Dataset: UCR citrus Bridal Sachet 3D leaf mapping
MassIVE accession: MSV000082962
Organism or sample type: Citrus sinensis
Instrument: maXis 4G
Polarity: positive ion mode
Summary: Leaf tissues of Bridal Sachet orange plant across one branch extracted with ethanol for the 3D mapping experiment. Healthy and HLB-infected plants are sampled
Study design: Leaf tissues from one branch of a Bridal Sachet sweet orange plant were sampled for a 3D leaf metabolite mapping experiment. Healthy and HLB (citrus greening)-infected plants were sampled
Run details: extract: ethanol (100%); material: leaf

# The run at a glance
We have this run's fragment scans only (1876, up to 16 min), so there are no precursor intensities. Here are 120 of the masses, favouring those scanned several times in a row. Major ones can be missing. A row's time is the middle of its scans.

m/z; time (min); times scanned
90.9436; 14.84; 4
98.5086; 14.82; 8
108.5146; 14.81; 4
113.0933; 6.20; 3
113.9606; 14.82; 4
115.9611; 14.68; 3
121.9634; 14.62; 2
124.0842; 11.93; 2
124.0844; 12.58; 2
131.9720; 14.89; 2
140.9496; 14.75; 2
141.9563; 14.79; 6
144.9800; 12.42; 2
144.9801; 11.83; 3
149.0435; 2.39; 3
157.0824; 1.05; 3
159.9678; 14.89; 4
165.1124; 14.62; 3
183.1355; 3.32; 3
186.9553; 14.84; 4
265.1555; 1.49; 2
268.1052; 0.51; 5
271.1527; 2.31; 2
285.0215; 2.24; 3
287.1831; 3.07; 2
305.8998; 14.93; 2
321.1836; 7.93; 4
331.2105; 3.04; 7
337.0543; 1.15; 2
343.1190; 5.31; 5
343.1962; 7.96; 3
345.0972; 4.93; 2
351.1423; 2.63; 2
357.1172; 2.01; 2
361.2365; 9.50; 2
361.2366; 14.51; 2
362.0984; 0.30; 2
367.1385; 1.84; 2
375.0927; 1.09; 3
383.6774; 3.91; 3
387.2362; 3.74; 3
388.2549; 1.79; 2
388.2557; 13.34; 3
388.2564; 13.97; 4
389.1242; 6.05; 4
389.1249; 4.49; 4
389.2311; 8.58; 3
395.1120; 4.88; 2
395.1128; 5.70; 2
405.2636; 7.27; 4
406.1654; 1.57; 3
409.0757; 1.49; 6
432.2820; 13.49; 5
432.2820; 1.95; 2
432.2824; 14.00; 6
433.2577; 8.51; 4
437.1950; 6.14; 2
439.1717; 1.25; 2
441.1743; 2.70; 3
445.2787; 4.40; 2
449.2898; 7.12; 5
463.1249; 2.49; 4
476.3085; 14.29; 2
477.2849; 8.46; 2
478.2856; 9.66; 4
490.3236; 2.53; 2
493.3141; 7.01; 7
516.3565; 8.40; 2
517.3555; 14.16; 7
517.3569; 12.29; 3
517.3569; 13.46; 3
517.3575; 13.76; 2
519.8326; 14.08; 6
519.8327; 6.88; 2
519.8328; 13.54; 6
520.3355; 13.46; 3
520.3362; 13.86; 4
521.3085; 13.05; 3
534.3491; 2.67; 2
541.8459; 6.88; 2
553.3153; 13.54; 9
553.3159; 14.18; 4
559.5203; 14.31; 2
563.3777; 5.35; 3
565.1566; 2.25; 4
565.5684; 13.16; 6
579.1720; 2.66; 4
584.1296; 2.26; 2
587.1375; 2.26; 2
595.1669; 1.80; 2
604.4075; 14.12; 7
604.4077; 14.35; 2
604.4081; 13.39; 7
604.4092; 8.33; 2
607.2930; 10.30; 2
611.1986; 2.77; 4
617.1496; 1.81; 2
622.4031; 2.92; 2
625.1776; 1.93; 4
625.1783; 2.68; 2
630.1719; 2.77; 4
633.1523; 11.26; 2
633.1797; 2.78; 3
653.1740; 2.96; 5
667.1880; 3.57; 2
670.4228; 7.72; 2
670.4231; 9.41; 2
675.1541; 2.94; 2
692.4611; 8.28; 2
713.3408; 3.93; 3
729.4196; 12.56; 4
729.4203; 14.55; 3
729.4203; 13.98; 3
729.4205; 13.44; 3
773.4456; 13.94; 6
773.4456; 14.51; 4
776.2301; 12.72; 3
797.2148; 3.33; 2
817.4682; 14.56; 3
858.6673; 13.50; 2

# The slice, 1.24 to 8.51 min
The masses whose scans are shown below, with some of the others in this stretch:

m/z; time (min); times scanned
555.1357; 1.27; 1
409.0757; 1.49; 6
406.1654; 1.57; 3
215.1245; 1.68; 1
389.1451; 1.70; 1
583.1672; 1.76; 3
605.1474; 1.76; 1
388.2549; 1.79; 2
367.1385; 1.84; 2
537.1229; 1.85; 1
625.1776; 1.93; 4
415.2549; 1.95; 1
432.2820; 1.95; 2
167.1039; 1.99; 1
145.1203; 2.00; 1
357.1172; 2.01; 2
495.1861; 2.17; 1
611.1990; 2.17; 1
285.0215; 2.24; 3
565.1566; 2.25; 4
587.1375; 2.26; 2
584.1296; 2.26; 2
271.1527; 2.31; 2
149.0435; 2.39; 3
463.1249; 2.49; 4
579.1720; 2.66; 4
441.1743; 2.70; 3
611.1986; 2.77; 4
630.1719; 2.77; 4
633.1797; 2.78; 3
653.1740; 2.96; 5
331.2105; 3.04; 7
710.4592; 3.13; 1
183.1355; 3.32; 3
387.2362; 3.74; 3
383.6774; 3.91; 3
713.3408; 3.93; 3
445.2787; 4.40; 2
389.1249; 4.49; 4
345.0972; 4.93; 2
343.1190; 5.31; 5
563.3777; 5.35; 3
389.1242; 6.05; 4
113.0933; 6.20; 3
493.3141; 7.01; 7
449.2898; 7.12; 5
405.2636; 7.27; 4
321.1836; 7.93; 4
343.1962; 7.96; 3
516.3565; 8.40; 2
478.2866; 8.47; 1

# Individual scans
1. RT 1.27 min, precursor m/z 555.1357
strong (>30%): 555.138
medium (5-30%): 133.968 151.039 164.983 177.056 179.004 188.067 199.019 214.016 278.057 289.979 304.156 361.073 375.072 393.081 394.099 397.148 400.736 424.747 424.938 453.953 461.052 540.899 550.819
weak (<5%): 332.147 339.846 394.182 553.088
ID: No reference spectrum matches. Formula: undetermined. Mass differences fit C6H10O5 to 393.081, C6H12O6 to 375.072.

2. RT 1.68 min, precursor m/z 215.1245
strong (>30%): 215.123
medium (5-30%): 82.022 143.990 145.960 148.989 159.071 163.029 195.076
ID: Composition C9H20NaO4+; not identified further. This ion alone may not settle the call.

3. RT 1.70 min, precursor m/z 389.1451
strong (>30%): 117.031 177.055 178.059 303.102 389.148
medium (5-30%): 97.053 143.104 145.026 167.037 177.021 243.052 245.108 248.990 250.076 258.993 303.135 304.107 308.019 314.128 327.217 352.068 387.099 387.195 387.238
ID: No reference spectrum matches. Tentative formulas, best first: C18H21N4O6+, score 0.10.

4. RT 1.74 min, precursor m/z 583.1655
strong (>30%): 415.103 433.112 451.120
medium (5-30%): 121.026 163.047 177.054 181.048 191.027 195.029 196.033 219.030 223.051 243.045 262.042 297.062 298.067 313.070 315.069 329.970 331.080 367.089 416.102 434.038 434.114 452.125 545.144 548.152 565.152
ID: Best ion formula, uncertain: C26H31O15+. (p = 0.83).
Annotated peaks: 565.152 C26H29O14+ | 545.144 C23H29O15+ | 451.120 C21H23O11+ | 433.112 C21H21O10+ | 367.089 C13H19O12+ | 331.080 C17H15O7+ | 315.069 C13H15O9+ | 313.070 C17H13O6+ | 297.062 C13H13O8+ | 219.030 C11H7O5+ | 195.029 C9H7O5+ | 181.048 C9H9O4+ | 177.054 C10H9O3+

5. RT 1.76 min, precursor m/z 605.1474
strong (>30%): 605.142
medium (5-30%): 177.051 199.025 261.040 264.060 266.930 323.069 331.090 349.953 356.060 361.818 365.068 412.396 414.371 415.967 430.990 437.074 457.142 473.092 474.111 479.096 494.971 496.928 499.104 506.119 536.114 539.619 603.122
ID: Best ion formula, uncertain: C26H30NaO15+. This scan alone may not settle the call. (p = 0.77).
Annotated peaks: 605.142 precursor | 457.142 C22H26NaO9+ | 331.090 C19H16NaO4+ | 261.040 C13H9O6+ | 199.025 C8H7O6+ | 177.051 C8H10NaO3+

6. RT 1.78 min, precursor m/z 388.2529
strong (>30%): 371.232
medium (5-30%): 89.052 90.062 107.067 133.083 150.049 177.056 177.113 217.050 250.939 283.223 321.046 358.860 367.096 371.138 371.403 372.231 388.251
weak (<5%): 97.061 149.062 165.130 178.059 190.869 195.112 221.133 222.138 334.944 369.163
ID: Composition C16H38NO9+; not identified further. This scan alone may not settle the call.

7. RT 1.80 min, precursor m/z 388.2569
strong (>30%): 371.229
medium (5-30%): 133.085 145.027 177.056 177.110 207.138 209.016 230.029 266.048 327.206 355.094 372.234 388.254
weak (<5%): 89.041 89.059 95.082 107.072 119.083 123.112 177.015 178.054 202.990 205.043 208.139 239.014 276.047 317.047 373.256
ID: [M+NH4]+ of C16H34O9, probably Octaethylene glycol, OCCOCCOCCOCCOCCOCCOCCOCCO. (p = 0.83). Likely class: Organooxygen compounds. This scan alone may not settle the call.
Candidates for C16H34O9 [M+NH4]+, with the chance of each: Octaethylene glycol, OCCOCCOCCOCCOCCOCCOCCOCCO: 83% | not listed: 17%
Annotated peaks: 388.254 precursor | 371.229 C16H35O9+ | 207.138 C13H19O2+ | 177.110 C8H17O4+ from *CCOCCOCCOCCO | 145.027 C9H5O2+ | 89.059 C4H9O2+ from *CCOCCO

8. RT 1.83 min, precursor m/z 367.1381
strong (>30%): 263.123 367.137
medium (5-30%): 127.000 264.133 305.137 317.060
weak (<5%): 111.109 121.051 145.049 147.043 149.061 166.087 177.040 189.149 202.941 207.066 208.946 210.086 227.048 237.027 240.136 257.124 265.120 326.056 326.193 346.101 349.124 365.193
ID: Best ion formula, uncertain: C16H24NaO8+. This scan alone may not settle the call. (p = 0.72).
Annotated peaks: 367.137 precursor | 349.124 C16H22NaO7+ | 305.137 C15H22NaO5+ | 263.123 C13H20NaO4+ | 257.124 C9H21O8+ | 207.066 C11H11O4+ | 189.149 C10H21O3+ | 177.040 C6H9O6+ | 147.043 C9H7O2+ | 145.049 C6H9O4+ | 127.000 C3H4NaO4+

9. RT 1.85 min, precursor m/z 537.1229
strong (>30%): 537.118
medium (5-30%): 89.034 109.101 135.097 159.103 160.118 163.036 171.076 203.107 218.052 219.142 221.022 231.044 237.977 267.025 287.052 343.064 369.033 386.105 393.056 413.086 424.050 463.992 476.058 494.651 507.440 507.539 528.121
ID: Composition C22H26NaO14+; not identified further. This ion alone may not settle the call.

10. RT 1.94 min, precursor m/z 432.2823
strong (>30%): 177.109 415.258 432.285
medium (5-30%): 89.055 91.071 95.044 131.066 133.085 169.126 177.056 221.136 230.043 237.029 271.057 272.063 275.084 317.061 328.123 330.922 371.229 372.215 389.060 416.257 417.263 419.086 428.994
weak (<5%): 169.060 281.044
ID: Best ion formula, uncertain: C18H42NO10+. This scan alone may not settle the call.

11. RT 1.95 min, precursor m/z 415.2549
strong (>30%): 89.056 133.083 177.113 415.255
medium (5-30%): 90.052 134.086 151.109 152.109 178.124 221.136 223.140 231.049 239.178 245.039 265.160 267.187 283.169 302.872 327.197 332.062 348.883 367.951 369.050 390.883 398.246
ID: Best ion formula, uncertain: C18H39O10+. Much of the strong signal is not assigned to this ion.

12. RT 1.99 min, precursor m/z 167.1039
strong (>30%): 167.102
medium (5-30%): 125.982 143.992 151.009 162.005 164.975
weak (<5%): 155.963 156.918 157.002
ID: Best ion formula, uncertain: C6H11N6+. This scan alone may not settle the call.

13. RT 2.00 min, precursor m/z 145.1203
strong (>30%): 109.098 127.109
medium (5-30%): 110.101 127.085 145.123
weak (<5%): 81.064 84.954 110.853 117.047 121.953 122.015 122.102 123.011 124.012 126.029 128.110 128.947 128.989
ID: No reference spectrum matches. Formula: undetermined. Mass differences fit H2O to 127.109, 2 H2O to 109.098.

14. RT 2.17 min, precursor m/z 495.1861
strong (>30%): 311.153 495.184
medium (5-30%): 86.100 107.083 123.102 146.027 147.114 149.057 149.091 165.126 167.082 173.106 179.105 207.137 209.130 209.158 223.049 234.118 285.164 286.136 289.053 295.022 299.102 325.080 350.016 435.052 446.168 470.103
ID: Best ion formula, uncertain: C24H31O11+. This scan alone may not settle the call.

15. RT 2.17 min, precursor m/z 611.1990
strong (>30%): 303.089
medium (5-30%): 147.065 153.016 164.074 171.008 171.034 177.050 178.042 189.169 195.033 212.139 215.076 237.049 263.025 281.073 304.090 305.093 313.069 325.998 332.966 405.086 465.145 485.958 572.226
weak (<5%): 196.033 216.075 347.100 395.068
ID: C28H35O15+; most likely C28H34O15 as [M+H]+. No structure assigned. (p = 0.72). Likely class: Flavonoids.
Candidates for C28H34O15 [M+H]+, with the chance of each: Hesperidin, COc1ccc(C2CC(=O)c3c(O)cc(OC4OC(COC5OC(C)C(O)C(O)C5O)C(O)C(O)C4O)cc3O2)cc1O: 10% | COc1cc(O)cc(C2CC(=O)c3c(O)cc(OC4OC(CO)C(O)C(O)C4OC4OC(C)C(O)C(O)C4O)cc3O2)c1: 4% | Neohesperidin, COc1ccc(C2CC(=O)c3c(O)cc(OC4OC(CO)C(O)C(O)C4OC4OC(C)C(O)C(O)C4O)cc3O2)cc1O: 4% | not listed: 82%
Annotated peaks: 405.086 C12H21O15+ | 313.069 C17H13O6+ | 303.089 C9H19O11+ | 215.076 C6H15O8+ | 147.065 C6H11O4+

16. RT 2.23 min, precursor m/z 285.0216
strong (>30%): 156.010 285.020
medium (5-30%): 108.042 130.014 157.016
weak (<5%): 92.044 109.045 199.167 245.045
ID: [M+H]+ of C10H9ClN4O2S, probably Sulfachloropyridazine, Nc1ccc(S(=O)(=O)Nc2ccc(Cl)nn2)cc1. (p = 0.88). Likely class: Benzene and substituted derivatives.
Candidates for C10H9ClN4O2S [M+H]+, with the chance of each: Sulfachloropyridazine, Nc1ccc(S(=O)(=O)Nc2ccc(Cl)nn2)cc1: 88% | Sulfaclozine, Nc1ccc(S(=O)(=O)Nc2cncc(Cl)n2)cc1: 4% | not listed: 8%
Annotated peaks: 285.020 precursor | 156.010 C6H6NO2S+ from *S(=O)(=O)c1ccc(N)cc1

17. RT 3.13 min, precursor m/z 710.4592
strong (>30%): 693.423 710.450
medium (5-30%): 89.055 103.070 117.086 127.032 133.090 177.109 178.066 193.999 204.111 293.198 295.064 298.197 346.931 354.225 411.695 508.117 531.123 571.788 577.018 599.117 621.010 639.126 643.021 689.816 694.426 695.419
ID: Best ion formula, uncertain: C31H68NO16+. This scan alone may not settle the call.

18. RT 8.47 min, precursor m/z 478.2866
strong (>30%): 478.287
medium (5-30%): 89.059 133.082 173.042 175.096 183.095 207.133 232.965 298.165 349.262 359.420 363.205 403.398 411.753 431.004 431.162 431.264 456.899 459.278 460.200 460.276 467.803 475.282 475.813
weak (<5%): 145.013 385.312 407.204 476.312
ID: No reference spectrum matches. Formula: undetermined. Mass differences fit H2O to 460.276. By mass alone: 89.059 C4H9O2+. Often a marker: 89.059 (polyethylene glycol unit); isomers are possible.

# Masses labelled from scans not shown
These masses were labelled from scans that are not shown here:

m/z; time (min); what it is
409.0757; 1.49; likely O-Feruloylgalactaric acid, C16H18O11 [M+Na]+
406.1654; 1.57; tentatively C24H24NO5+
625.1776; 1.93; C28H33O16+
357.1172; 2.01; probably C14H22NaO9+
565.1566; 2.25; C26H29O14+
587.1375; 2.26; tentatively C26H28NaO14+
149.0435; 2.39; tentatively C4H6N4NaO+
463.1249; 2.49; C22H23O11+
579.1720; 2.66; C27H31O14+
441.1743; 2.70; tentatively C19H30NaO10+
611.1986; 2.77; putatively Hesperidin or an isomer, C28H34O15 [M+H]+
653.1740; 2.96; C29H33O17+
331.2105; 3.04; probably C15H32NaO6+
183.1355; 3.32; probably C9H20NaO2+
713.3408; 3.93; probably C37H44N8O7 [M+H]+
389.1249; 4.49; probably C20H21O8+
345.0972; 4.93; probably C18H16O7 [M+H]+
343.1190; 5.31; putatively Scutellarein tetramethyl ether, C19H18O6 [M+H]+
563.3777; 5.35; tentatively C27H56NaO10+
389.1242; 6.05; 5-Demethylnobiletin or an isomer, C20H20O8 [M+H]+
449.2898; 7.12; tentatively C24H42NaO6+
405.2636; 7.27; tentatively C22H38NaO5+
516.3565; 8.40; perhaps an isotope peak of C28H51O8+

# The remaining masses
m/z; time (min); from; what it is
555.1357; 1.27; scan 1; unknown
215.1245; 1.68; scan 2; probably C9H20NaO4+
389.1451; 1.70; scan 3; unknown
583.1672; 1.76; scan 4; tentatively C26H31O15+
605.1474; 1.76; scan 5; tentatively C26H30NaO15+
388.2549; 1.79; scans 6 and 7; likely Octaethylene glycol, C16H34O9 [M+NH4]+, usually a lab contaminant
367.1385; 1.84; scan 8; tentatively C16H24NaO8+
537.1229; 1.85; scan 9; probably C22H26NaO14+
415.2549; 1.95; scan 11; tentatively C18H39O10+ (the spectrum may be mixed)
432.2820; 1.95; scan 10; tentatively C18H42NO10+
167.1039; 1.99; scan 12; tentatively C6H11N6+
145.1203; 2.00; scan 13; unknown
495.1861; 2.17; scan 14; tentatively C24H31O11+
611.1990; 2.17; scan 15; probably C28H34O15 [M+H]+
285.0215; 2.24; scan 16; likely Sulfachloropyridazine, C10H9ClN4O2S [M+H]+, often an added standard
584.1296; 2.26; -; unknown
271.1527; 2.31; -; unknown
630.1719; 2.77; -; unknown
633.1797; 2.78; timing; probably [M+Na]+ of the molecule that gives 611.1986 (putatively Hesperidin or an isomer)
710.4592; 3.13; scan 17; tentatively C31H68NO16+, in a PEG-type series, so probably a contaminant
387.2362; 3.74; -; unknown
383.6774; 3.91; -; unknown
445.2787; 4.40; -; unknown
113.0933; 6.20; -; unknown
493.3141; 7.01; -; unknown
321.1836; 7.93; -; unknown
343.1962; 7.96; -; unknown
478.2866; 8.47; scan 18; unknown

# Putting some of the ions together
- At 2.77 min, 2 masses probably come from one molecule, putatively Hesperidin or an isomer (C28H34O15): 611.1986 [M+H]+ and 633.1797 [M+Na]+.